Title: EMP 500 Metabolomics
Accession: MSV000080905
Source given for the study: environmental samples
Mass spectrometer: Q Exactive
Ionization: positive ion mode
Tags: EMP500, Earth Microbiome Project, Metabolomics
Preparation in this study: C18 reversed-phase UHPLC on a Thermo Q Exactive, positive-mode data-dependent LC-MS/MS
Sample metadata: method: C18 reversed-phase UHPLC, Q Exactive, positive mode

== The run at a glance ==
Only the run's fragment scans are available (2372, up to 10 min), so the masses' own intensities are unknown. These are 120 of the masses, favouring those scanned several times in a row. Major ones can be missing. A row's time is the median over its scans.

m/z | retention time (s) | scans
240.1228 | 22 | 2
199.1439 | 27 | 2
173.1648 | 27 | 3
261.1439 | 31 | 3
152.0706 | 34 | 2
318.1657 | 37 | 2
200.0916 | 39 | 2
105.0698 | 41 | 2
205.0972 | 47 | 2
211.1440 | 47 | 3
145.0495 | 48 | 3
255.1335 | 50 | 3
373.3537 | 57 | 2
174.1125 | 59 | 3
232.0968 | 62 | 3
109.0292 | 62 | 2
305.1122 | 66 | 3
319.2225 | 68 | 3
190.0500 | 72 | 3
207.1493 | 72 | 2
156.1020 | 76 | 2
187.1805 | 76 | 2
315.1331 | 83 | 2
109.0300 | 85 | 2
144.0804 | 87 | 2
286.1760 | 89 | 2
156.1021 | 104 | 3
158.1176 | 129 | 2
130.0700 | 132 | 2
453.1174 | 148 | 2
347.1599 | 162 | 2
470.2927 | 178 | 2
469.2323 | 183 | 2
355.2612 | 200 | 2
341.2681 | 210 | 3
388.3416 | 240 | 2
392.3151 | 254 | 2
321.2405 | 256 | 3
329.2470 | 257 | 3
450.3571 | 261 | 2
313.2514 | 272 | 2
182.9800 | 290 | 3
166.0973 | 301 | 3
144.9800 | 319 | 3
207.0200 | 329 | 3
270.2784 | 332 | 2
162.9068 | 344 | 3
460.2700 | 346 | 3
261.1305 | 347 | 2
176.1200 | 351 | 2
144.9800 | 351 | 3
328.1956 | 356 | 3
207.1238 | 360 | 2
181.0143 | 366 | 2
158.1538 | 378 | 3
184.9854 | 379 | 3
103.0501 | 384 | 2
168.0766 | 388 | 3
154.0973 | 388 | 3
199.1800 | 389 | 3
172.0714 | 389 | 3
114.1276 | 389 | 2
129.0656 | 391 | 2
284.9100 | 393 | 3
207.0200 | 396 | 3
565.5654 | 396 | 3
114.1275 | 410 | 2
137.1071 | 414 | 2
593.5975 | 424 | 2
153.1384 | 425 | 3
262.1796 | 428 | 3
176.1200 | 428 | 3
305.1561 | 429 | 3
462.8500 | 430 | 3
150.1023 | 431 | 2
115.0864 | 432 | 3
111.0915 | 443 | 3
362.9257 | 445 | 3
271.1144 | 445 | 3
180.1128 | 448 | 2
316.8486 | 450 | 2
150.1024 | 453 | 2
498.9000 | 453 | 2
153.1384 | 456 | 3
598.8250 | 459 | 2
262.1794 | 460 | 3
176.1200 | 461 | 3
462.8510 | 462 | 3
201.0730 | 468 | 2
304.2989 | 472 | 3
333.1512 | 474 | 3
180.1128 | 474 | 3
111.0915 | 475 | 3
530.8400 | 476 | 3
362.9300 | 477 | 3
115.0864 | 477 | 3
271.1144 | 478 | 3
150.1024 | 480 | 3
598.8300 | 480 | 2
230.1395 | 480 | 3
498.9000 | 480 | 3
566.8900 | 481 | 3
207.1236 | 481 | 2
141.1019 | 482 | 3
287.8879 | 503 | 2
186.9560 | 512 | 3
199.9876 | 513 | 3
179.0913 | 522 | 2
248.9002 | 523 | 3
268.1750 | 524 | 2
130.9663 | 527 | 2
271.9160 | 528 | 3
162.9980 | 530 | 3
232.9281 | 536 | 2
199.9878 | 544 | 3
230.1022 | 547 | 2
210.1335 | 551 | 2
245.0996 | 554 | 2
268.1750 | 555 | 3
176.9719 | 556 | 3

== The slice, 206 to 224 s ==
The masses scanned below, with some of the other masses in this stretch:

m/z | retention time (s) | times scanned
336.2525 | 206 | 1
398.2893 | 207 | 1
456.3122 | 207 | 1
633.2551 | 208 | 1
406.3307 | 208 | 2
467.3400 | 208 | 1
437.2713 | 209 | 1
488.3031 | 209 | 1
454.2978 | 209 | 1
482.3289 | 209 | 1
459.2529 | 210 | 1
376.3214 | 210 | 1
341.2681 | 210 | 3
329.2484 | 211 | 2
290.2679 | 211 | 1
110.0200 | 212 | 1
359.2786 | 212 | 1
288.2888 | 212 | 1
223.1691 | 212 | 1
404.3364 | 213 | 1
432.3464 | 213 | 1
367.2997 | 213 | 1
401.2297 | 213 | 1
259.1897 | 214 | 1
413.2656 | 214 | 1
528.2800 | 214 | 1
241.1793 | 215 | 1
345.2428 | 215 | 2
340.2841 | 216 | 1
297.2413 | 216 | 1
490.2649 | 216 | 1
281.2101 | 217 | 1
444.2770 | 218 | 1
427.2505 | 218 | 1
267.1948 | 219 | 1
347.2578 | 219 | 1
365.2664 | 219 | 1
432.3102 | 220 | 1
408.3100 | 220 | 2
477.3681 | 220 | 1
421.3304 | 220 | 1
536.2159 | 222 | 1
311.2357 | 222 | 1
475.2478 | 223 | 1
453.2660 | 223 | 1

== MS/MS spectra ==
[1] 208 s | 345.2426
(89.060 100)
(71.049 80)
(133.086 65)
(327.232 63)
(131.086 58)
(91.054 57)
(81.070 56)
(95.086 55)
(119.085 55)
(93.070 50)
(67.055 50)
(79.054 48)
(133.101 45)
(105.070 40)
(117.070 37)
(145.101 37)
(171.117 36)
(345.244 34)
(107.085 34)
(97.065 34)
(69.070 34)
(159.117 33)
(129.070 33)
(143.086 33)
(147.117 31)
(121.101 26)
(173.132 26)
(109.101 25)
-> Composition C22H33O3+; not identified further.
Assigned peaks: 67.055 C5H7+; 69.070 C5H9+; 71.049 C4H7O+; 79.054 C6H7+; 81.070 C6H9+; 91.054 C7H7+; 93.070 C7H9+; 95.086 C7H11+; 97.065 C6H9O+; 105.070 C8H9+; 107.085 C8H11+; 109.101 C8H13+; 117.070 C9H9+; 119.085 C9H11+; 121.101 C9H13+; 129.070 C10H9+; 131.086 C10H11+; 133.101 C10H13+; 143.086 C11H11+; 145.101 C11H13+; 147.117 C11H15+ loss of C11H18O3; 159.117 C12H15+ loss of C10H18O3; 171.117 C13H15+ loss of C9H18O3; 173.132 C13H17+ loss of C9H16O3; 327.232 C22H31O2+ loss of H2O; 345.244 precursor

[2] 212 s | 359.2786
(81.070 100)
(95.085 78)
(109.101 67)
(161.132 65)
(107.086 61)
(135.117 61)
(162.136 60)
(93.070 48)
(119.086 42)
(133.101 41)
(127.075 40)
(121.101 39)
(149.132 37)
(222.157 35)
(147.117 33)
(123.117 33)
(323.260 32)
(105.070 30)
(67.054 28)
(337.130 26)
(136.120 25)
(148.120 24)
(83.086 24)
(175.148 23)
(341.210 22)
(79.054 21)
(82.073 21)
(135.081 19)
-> By mass alone: 161.132 C12H17+, 149.132 C11H17+, 147.117 C11H15+, 135.117 C10H15+, 135.081 C9H11O+, 133.101 C10H13+, 123.117 C9H15+, 121.101 C9H13+, 119.086 C9H11+, 109.101 C8H13+, 107.086 C8H11+, 105.070 C8H9+, 95.085 C7H11+, 93.070 C7H9+, 83.086 C6H11+, 81.070 C6H9+, 79.054 C6H7+, 67.054 C5H7+. No confident formula. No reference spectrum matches.

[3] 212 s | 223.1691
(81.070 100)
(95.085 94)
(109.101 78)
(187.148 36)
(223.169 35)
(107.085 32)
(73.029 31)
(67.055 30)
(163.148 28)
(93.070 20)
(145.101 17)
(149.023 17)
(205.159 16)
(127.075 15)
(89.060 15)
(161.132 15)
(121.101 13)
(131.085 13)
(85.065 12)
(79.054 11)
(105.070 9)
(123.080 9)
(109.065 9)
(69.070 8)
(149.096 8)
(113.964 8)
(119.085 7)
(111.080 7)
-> Composition C14H23O2+; not identified further.
Assigned peaks: 67.055 C5H7+ loss of C9H16O2; 69.070 C5H9+ loss of C9H14O2; 73.029 C3H5O2+ loss of C11H18; 79.054 C6H7+ loss of C8H16O2; 81.070 C6H9+ loss of C8H14O2; 85.065 C5H9O+ loss of C9H14O; 93.070 C7H9+ loss of C7H14O2; 95.085 C7H11+ loss of C7H12O2; 105.070 C8H9+ loss of C6H14O2; 107.085 C8H11+ loss of C6H12O2; 109.065 C7H9O+ loss of C7H14O; 109.101 C8H13+ loss of C6H10O2; 111.080 C7H11O+ loss of C7H12O; 119.085 C9H11+ loss of C5H12O2; 121.101 C9H13+ loss of C5H10O2; 123.080 C8H11O+ loss of C6H12O; 127.075 C7H11O2+ loss of C7H12; 145.101 C11H13+; 149.096 C10H13O+ loss of C4H10O; 161.132 C12H17+ loss of C2H6O2; 163.148 C12H19+ loss of C2H4O2; 187.148 C14H19+ loss of 2 H2O; 205.159 C14H21O+ loss of H2O; 223.169 precursor

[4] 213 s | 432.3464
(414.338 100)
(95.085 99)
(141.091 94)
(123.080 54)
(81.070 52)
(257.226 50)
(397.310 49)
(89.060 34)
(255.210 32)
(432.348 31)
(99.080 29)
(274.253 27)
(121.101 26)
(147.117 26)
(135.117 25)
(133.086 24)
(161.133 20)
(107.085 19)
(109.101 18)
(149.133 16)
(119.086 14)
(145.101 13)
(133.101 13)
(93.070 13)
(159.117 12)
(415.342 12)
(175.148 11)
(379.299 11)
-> Composition C27H46NO3+; not identified further. Class: Steroids and steroid derivatives.
Assigned peaks: 81.070 C6H9+; 93.070 C7H9+; 95.085 C7H11+; 99.080 C6H11O+; 107.085 C8H11+; 109.101 C8H13+; 119.086 C9H11+; 121.101 C9H13+; 123.080 C8H11O+; 133.101 C10H13+; 135.117 C10H15+; 141.091 C8H13O2+; 145.101 C11H13+; 147.117 C11H15+; 149.133 C11H17+; 159.117 C12H15+; 161.133 C12H17+; 175.148 C13H19+; 255.210 C19H27+ loss of C8H19NO3; 257.226 C19H29+ loss of C8H17NO3; 274.253 C19H32N+ loss of C8H14O3; 379.299 C27H39O+ loss of 2 H2O + NH3; 397.310 C27H41O2+ loss of H2O + NH3; 414.338 C27H44NO2+ loss of H2O; 432.348 precursor

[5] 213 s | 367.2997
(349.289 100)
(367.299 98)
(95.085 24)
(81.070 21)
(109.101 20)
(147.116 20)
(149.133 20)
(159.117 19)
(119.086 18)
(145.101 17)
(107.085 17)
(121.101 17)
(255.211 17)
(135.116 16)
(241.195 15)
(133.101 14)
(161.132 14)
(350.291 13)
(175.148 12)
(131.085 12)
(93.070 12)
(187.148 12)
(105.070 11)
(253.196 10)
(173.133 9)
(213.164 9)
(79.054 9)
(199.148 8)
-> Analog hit: Lithocholic acid | CC(CCC(=O)O)C1CCC2C3CCC4CC(O)CCC4(C)C3CCC12C | [M+H-2H2O]+ | delta +26.0157 | +C2H2. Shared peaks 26, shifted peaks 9. That gives C26H39O+. Suggests C2H2 more (two carbons and a double bond). The formula is firmer than the structure.
Assigned peaks: 81.070 C6H9+; 93.070 C7H9+; 95.085 C7H11+; 105.070 C8H9+; 107.085 C8H11+; 109.101 C8H13+; 119.086 C9H11+; 121.101 C9H13+; 131.085 C10H11+; 133.101 C10H13+; 135.116 C10H15+; 145.101 C11H13+; 147.116 C11H15+; 149.133 C11H17+; 159.117 C12H15+; 161.132 C12H17+; 173.133 C13H17+ loss of C13H22O; 175.148 C13H19+ loss of C13H20O; 187.148 C14H19+ loss of C12H20O; 199.148 C15H19+ loss of C11H20O; 213.164 C16H21+ loss of C10H18O; 241.195 C18H25+ loss of C8H14O; 253.196 C19H25+ loss of C7H14O; 255.211 C19H27+ loss of C7H12O; 349.289 C26H37+ loss of H2O; 367.299 precursor

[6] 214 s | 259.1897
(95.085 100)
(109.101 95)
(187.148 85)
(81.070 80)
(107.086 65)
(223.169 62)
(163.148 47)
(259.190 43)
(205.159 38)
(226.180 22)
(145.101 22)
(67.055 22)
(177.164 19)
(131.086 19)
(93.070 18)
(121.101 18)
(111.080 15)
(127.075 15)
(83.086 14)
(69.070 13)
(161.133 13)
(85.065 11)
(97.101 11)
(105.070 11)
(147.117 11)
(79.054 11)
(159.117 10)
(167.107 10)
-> Level 3: related to the [M+H]+ ion of 8-hydroxy-8-(3-octyloxiran-2-yl)octanoic acid, CCCCCCCCC1OC1C(O)CCCCCCC(=O)O, with -C4H8 (-56.0626 Da). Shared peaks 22, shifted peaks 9. So [M+H]+ of C14H26O4. The link is tentative.
Assigned peaks: 67.055 C5H7+ loss of C9H20O4; 79.054 C6H7+; 81.070 C6H9+ loss of C8H18O4; 83.086 C6H11+ loss of C8H16O4; 85.065 C5H9O+ loss of C9H18O3; 93.070 C7H9+; 95.085 C7H11+ loss of C7H16O4; 97.101 C7H13+ loss of C7H14O4; 105.070 C8H9+; 107.086 C8H11+; 109.101 C8H13+ loss of C6H14O4; 111.080 C7H11O+ loss of C7H16O3; 121.101 C9H13+; 131.086 C10H11+; 147.117 C11H15+; 159.117 C12H15+; 161.133 C12H17+; 177.164 C13H21+; 187.148 C14H19+; 205.159 C14H21O+ loss of 3 H2O; 223.169 C14H23O2+ loss of 2 H2O; 259.190 precursor

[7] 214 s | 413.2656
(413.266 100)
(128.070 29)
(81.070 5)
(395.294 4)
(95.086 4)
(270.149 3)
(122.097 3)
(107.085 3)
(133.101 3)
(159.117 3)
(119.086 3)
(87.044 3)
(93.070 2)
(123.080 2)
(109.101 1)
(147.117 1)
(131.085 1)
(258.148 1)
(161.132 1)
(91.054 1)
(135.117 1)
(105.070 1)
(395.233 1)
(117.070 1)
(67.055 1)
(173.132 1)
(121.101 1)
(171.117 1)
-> Composition C24H38NaO4+; not identified further. Another ion of the same compound would help confirm this.

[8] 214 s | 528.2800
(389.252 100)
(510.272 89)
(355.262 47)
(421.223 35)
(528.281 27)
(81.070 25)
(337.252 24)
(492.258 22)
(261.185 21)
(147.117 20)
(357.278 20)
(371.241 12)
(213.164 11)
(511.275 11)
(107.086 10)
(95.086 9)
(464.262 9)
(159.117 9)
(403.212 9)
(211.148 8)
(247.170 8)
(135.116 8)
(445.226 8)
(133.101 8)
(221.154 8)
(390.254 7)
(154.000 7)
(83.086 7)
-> Losses from the precursor: H2O to 510.272, 2 H2O to 492.258. Formula candidates: C26H42NO10+, score 0.82. If C26H42NO10+: fragments: 510.272 C26H40NO9+, 492.258 C26H38NO8+, 421.223 C23H33O7+, 403.212 C23H31O6+, 389.252 C20H37O7+, 371.241 C20H35O6+, 357.278 C24H37O2+, 355.262 C24H35O2+, 337.252 C24H33O+, 261.185 C17H25O2+, 247.170 C16H23O2+, 221.154 C14H21O2+, 213.164 C16H21+, 211.148 C16H19+, 159.117 C12H15+, 147.117 C11H15+, 135.116 C10H15+, 133.101 C10H13+, 107.086 C8H11+, 95.086 C7H11+, 83.086 C6H11+, 81.070 C6H9+. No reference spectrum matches.

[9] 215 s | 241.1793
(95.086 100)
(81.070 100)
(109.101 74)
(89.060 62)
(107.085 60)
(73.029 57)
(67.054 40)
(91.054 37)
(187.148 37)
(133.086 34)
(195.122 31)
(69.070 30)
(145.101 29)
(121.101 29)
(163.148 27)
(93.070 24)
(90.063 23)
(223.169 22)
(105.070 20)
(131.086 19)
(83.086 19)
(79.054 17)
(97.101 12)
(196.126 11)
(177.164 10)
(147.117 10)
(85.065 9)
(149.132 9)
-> Composition C14H25O3+; not identified further.
Assigned peaks: 67.054 C5H7+ loss of C9H18O3; 69.070 C5H9+ loss of C9H16O3; 73.029 C3H5O2+ loss of C11H20O; 79.054 C6H7+ loss of C8H18O3; 81.070 C6H9+ loss of C8H16O3; 83.086 C6H11+ loss of C8H14O3; 85.065 C5H9O+ loss of C9H16O2; 91.054 C7H7+; 93.070 C7H9+ loss of C7H16O3; 95.086 C7H11+ loss of C7H14O3; 97.101 C7H13+ loss of C7H12O3; 105.070 C8H9+; 107.085 C8H11+ loss of C6H14O3; 109.101 C8H13+ loss of C6H12O3; 121.101 C9H13+ loss of C5H12O3; 131.086 C10H11+; 145.101 C11H13+; 147.117 C11H15+; 149.132 C11H17+ loss of C3H8O3; 163.148 C12H19+ loss of C2H6O3; 177.164 C13H21+ loss of CH2O2 + H2O; 187.148 C14H19+ loss of 3 H2O; 223.169 C14H23O2+ loss of H2O

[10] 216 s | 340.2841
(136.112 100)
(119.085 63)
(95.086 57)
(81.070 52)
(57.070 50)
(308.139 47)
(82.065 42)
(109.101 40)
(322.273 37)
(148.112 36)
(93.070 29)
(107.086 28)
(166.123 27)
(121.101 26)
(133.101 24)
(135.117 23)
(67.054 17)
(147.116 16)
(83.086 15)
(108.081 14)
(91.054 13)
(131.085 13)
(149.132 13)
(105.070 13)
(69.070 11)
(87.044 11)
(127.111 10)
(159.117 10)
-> Likely formula C20H37NO3 ([M+H]+, ion C20H38NO3+).
Assigned peaks: 57.070 C4H9+; 67.054 C5H7+; 69.070 C5H9+; 81.070 C6H9+; 82.065 C5H8N+; 83.086 C6H11+; 87.044 C4H7O2+; 91.054 C7H7+; 93.070 C7H9+; 95.086 C7H11+; 105.070 C8H9+; 107.086 C8H11+; 108.081 C7H10N+; 109.101 C8H13+; 119.085 C9H11+; 121.101 C9H13+; 127.111 C8H15O+; 131.085 C10H11+; 133.101 C10H13+; 135.117 C10H15+; 136.112 C9H14N+; 147.116 C11H15+; 148.112 C10H14N+; 149.132 C11H17+ loss of C9H21NO3; 159.117 C12H15+; 166.123 C10H16NO+ loss of C10H22O2; 322.273 C20H36NO2+ loss of H2O

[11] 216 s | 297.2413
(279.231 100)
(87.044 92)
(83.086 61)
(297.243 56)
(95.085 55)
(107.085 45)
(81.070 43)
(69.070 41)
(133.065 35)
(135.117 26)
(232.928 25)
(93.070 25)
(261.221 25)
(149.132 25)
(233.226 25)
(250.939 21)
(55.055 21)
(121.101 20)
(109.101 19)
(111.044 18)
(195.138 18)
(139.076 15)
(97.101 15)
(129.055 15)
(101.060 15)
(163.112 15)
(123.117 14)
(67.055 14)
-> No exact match. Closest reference: FA 18:1 ([M+H-H2O]+ 265.2526), shifted by +31.9898 (+O2). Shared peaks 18, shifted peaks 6. Ion formula C18H33O3+. The scaffold is a hypothesis.
Assigned peaks: 55.055 C4H7+; 67.055 C5H7+; 69.070 C5H9+; 81.070 C6H9+; 83.086 C6H11+; 87.044 C4H7O2+; 93.070 C7H9+; 95.085 C7H11+; 97.101 C7H13+; 101.060 C5H9O2+ loss of C13H24O; 107.085 C8H11+ loss of C10H22O3; 109.101 C8H13+ loss of C10H20O3; 111.044 C6H7O2+ loss of C12H26O; 121.101 C9H13+ loss of C9H20O3; 123.117 C9H15+ loss of C9H18O3; 129.055 C6H9O3+ loss of C12H24; 135.117 C10H15+ loss of C8H18O3; 139.076 C8H11O2+ loss of C10H22O; 149.132 C11H17+ loss of C7H16O3; 195.138 C12H19O2+ loss of C6H14O; 279.231 C18H31O2+ loss of H2O; 297.243 precursor

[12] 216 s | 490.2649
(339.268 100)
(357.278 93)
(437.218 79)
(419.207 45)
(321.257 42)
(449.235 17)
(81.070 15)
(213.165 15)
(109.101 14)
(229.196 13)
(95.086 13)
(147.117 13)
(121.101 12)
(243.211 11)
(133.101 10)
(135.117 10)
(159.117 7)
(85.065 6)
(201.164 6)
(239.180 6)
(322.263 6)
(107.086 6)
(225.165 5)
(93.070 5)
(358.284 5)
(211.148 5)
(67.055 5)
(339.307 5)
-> Ion formula probably C23H40NO10+. A better scan would help confirm this.
Assigned peaks: 67.055 C5H7+; 81.070 C6H9+; 85.065 C5H9O+; 93.070 C7H9+; 95.086 C7H11+; 107.086 C8H11+; 109.101 C8H13+; 121.101 C9H13+; 133.101 C10H13+; 135.117 C10H15+; 147.117 C11H15+; 159.117 C12H15+; 201.164 C15H21+; 211.148 C16H19+; 213.165 C16H21+; 225.165 C17H21+; 229.196 C17H25+; 239.180 C18H23+; 243.211 C18H27+; 419.207 C23H31O7+; 437.218 C23H33O8+ loss of 2 H2O + NH3; 449.235 C21H37O10+ loss of C2H3N

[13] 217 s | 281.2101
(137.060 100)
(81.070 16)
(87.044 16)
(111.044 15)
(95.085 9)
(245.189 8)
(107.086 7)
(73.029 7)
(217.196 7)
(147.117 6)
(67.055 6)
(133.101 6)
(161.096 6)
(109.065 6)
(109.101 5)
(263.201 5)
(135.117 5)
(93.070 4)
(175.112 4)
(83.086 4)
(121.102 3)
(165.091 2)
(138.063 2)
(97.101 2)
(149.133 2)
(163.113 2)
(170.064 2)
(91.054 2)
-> Composition C17H29O3+; not identified further.
Assigned peaks: 67.055 C5H7+; 73.029 C3H5O2+; 81.070 C6H9+; 83.086 C6H11+ loss of C11H18O3; 87.044 C4H7O2+ loss of C13H22O; 93.070 C7H9+ loss of C10H20O3; 95.085 C7H11+ loss of C10H18O3; 107.086 C8H11+ loss of C9H18O3; 109.065 C7H9O+ loss of C10H20O2; 109.101 C8H13+ loss of C9H16O3; 111.044 C6H7O2+ loss of C11H22O; 133.101 C10H13+ loss of C7H16O3; 135.117 C10H15+ loss of C7H14O3; 137.060 C8H9O2+ loss of C9H20O; 147.117 C11H15+ loss of C6H14O3; 217.196 C16H25+ loss of CH2O2 + H2O; 245.189 C17H25O+ loss of 2 H2O; 263.201 C17H27O2+ loss of H2O

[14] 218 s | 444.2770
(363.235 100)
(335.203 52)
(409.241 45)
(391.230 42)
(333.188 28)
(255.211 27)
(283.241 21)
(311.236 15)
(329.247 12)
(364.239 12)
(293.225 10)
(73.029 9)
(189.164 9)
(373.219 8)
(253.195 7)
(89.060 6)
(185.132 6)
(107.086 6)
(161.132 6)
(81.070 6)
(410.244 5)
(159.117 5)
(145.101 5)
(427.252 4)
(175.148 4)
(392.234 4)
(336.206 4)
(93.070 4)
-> Likely formula C23H38O5S ([M+NH4]+, ion C23H42NO5S+).
Assigned peaks: 73.029 C3H5O2+; 81.070 C6H9+; 107.086 C8H11+; 145.101 C11H13+; 159.117 C12H15+; 161.132 C12H17+; 175.148 C13H19+; 185.132 C14H17+; 189.164 C14H21+; 283.241 C21H31+; 293.225 C22H29+; 311.236 C22H31O+; 329.247 C22H33O2+; 333.188 C20H29O2S+; 335.203 C20H31O2S+; 363.235 C22H35O2S+; 373.219 C23H33O2S+; 391.230 C23H35O3S+ loss of 2 H2O + NH3; 409.241 C23H37O4S+ loss of H2O + NH3; 427.252 C23H39O5S+ loss of NH3

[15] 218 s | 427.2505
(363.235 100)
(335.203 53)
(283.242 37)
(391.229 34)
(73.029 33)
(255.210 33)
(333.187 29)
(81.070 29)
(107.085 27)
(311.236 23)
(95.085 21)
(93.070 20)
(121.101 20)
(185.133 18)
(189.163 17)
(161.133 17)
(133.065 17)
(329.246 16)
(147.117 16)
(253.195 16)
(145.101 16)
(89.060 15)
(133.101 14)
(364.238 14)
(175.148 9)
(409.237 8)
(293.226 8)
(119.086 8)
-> Appears at about the same time as scan 14, and together they fit one molecule, C23H38O5S, as [M+NH4]+ there and [M+H]+ here. That would make the ion C23H39O5S+.
Assigned peaks: 73.029 C3H5O2+; 81.070 C6H9+; 93.070 C7H9+; 95.085 C7H11+; 107.085 C8H11+; 119.086 C9H11+; 121.101 C9H13+; 133.065 C9H9O+; 133.101 C10H13+; 145.101 C11H13+; 147.117 C11H15+; 161.133 C12H17+; 175.148 C13H19+; 185.133 C14H17+; 189.163 C14H21+; 255.210 C19H27+; 283.242 C21H31+; 293.226 C22H29+; 311.236 C22H31O+; 329.246 C22H33O2+; 333.187 C20H29O2S+; 335.203 C20H31O2S+ loss of C3H8O3; 363.235 C22H35O2S+ loss of CH2O2 + H2O; 391.229 C23H35O3S+ loss of 2 H2O

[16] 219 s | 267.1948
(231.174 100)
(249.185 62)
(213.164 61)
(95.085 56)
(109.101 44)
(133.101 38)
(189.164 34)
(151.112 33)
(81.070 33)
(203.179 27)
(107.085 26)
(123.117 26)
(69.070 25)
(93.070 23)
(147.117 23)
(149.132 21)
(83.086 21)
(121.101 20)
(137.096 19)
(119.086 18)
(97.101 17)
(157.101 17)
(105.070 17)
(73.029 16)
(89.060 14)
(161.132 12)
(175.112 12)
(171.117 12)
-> Likely formula C16H26O3 ([M+H]+, ion C16H27O3+).
Assigned peaks: 69.070 C5H9+ loss of C11H18O3; 73.029 C3H5O2+ loss of C13H22O; 81.070 C6H9+ loss of C10H18O3; 83.086 C6H11+ loss of C10H16O3; 93.070 C7H9+ loss of C9H18O3; 95.085 C7H11+ loss of C9H16O3; 97.101 C7H13+ loss of C9H14O3; 105.070 C8H9+ loss of C8H18O3; 107.085 C8H11+ loss of C8H16O3; 109.101 C8H13+ loss of C8H14O3; 119.086 C9H11+ loss of C7H16O3; 121.101 C9H13+ loss of C7H14O3; 123.117 C9H15+ loss of C7H12O3; 133.101 C10H13+ loss of C6H14O3; 137.096 C9H13O+ loss of C7H14O2; 147.117 C11H15+ loss of C5H12O3; 149.132 C11H17+ loss of C5H10O3; 151.112 C10H15O+ loss of C6H12O2; 161.132 C12H17+ loss of C4H10O3; 171.117 C13H15+; 189.164 C14H21+ loss of C2H6O3; 203.179 C15H23+ loss of CH2O2 + H2O; 213.164 C16H21+ loss of 3 H2O; 231.174 C16H23O+ loss of 2 H2O; 249.185 C16H25O2+ loss of H2O

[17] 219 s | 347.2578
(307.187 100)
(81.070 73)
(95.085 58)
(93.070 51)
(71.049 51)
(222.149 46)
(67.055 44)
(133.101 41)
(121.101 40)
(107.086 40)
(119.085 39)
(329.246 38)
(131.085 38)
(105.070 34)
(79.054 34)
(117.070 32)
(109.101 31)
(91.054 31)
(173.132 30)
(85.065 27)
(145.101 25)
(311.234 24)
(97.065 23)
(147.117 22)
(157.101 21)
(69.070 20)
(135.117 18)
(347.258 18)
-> Composition C22H35O3+; not identified further.
Assigned peaks: 67.055 C5H7+; 69.070 C5H9+; 71.049 C4H7O+; 79.054 C6H7+; 81.070 C6H9+; 85.065 C5H9O+; 91.054 C7H7+; 93.070 C7H9+; 95.085 C7H11+; 97.065 C6H9O+; 105.070 C8H9+; 107.086 C8H11+; 109.101 C8H13+; 117.070 C9H9+; 119.085 C9H11+; 121.101 C9H13+; 131.085 C10H11+; 133.101 C10H13+; 135.117 C10H15+; 145.101 C11H13+; 147.117 C11H15+; 157.101 C12H13+ loss of C10H22O3; 173.132 C13H17+ loss of C9H18O3; 329.246 C22H33O2+ loss of H2O; 347.258 precursor

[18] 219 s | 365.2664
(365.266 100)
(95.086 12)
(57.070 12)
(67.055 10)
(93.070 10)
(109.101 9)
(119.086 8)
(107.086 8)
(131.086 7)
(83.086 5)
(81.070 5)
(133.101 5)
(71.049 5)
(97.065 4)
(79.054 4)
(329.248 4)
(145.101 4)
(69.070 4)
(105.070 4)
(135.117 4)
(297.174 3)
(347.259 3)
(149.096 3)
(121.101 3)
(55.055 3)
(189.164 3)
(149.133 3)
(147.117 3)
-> Ion formula probably C22H37O4+.
Assigned peaks: 55.055 C4H7+; 57.070 C4H9+; 67.055 C5H7+; 69.070 C5H9+; 71.049 C4H7O+; 79.054 C6H7+; 81.070 C6H9+; 83.086 C6H11+; 93.070 C7H9+; 95.086 C7H11+; 97.065 C6H9O+; 105.070 C8H9+; 107.086 C8H11+; 109.101 C8H13+; 119.086 C9H11+; 121.101 C9H13+; 131.086 C10H11+; 133.101 C10H13+; 135.117 C10H15+; 145.101 C11H13+; 147.117 C11H15+; 149.096 C10H13O+; 149.133 C11H17+; 189.164 C14H21+ loss of C8H16O4; 329.248 C22H33O2+ loss of 2 H2O; 347.259 C22H35O3+ loss of H2O; 365.266 precursor

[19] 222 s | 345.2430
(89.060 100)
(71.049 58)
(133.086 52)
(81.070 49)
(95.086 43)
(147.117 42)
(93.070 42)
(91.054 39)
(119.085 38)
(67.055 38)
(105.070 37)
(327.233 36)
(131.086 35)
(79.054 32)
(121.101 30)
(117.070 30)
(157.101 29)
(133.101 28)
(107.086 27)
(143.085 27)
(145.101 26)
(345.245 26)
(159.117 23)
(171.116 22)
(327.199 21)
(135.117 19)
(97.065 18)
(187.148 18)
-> Composition C22H33O3+; not identified further.
Assigned peaks: 67.055 C5H7+; 71.049 C4H7O+; 79.054 C6H7+; 81.070 C6H9+; 91.054 C7H7+; 93.070 C7H9+; 95.086 C7H11+; 97.065 C6H9O+; 105.070 C8H9+; 107.086 C8H11+; 117.070 C9H9+; 119.085 C9H11+; 121.101 C9H13+; 131.086 C10H11+; 133.101 C10H13+; 135.117 C10H15+; 143.085 C11H11+; 145.101 C11H13+; 147.117 C11H15+ loss of C11H18O3; 157.101 C12H13+ loss of C10H20O3; 159.117 C12H15+ loss of C10H18O3; 171.116 C13H15+ loss of C9H18O3; 187.148 C14H19+ loss of C8H14O3; 327.233 C22H31O2+ loss of H2O; 345.245 precursor

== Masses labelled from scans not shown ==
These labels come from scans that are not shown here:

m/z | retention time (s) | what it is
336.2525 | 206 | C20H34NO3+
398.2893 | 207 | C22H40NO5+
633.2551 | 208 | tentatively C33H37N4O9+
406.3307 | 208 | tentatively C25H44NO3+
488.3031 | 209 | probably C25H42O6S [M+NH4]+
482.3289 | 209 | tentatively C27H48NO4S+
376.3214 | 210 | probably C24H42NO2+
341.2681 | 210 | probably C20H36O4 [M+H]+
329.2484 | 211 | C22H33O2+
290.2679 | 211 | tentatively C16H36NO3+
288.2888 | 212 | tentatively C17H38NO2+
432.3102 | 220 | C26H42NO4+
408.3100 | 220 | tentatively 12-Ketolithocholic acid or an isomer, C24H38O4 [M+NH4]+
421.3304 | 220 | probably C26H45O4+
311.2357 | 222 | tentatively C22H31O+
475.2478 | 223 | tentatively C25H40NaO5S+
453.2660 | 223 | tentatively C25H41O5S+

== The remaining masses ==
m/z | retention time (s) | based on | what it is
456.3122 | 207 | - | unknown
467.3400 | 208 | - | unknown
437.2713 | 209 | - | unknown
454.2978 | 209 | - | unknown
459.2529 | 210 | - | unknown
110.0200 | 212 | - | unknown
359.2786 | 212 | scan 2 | unknown
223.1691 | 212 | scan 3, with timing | probably [M+H-2H2O]+ of the molecule that gives 259.1897 (C14H26O4)
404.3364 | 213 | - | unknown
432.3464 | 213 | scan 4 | C27H46NO3+
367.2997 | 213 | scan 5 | C26H39O+
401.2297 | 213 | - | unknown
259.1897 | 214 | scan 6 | probably C14H26O4 [M+H]+
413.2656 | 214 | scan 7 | probably C24H38NaO4+
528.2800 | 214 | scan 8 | unknown
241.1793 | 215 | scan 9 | C14H25O3+
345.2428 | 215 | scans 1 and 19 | C22H33O3+
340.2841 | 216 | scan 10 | probably C20H37NO3 [M+H]+
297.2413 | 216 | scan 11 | C18H33O3+
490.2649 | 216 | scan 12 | tentatively C23H40NO10+
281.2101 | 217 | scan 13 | C17H29O3+
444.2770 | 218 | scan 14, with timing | probably [M+NH4]+ of the molecule that gives 427.2505 (C23H38O5S)
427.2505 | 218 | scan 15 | probably C23H38O5S [M+H]+
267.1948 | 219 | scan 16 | probably C16H26O3 [M+H]+
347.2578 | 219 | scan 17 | C22H35O3+
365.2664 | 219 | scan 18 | tentatively C22H37O4+
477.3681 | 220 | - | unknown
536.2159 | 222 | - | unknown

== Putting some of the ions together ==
- At 214 s, 2 masses probably come from one molecule, C14H26O4: 259.1897 [M+H]+ and 223.1691 [M+H-2H2O]+.
- At 218 s, 2 masses probably come from one molecule, C23H38O5S: 427.2505 [M+H]+ and 444.2770 [M+NH4]+.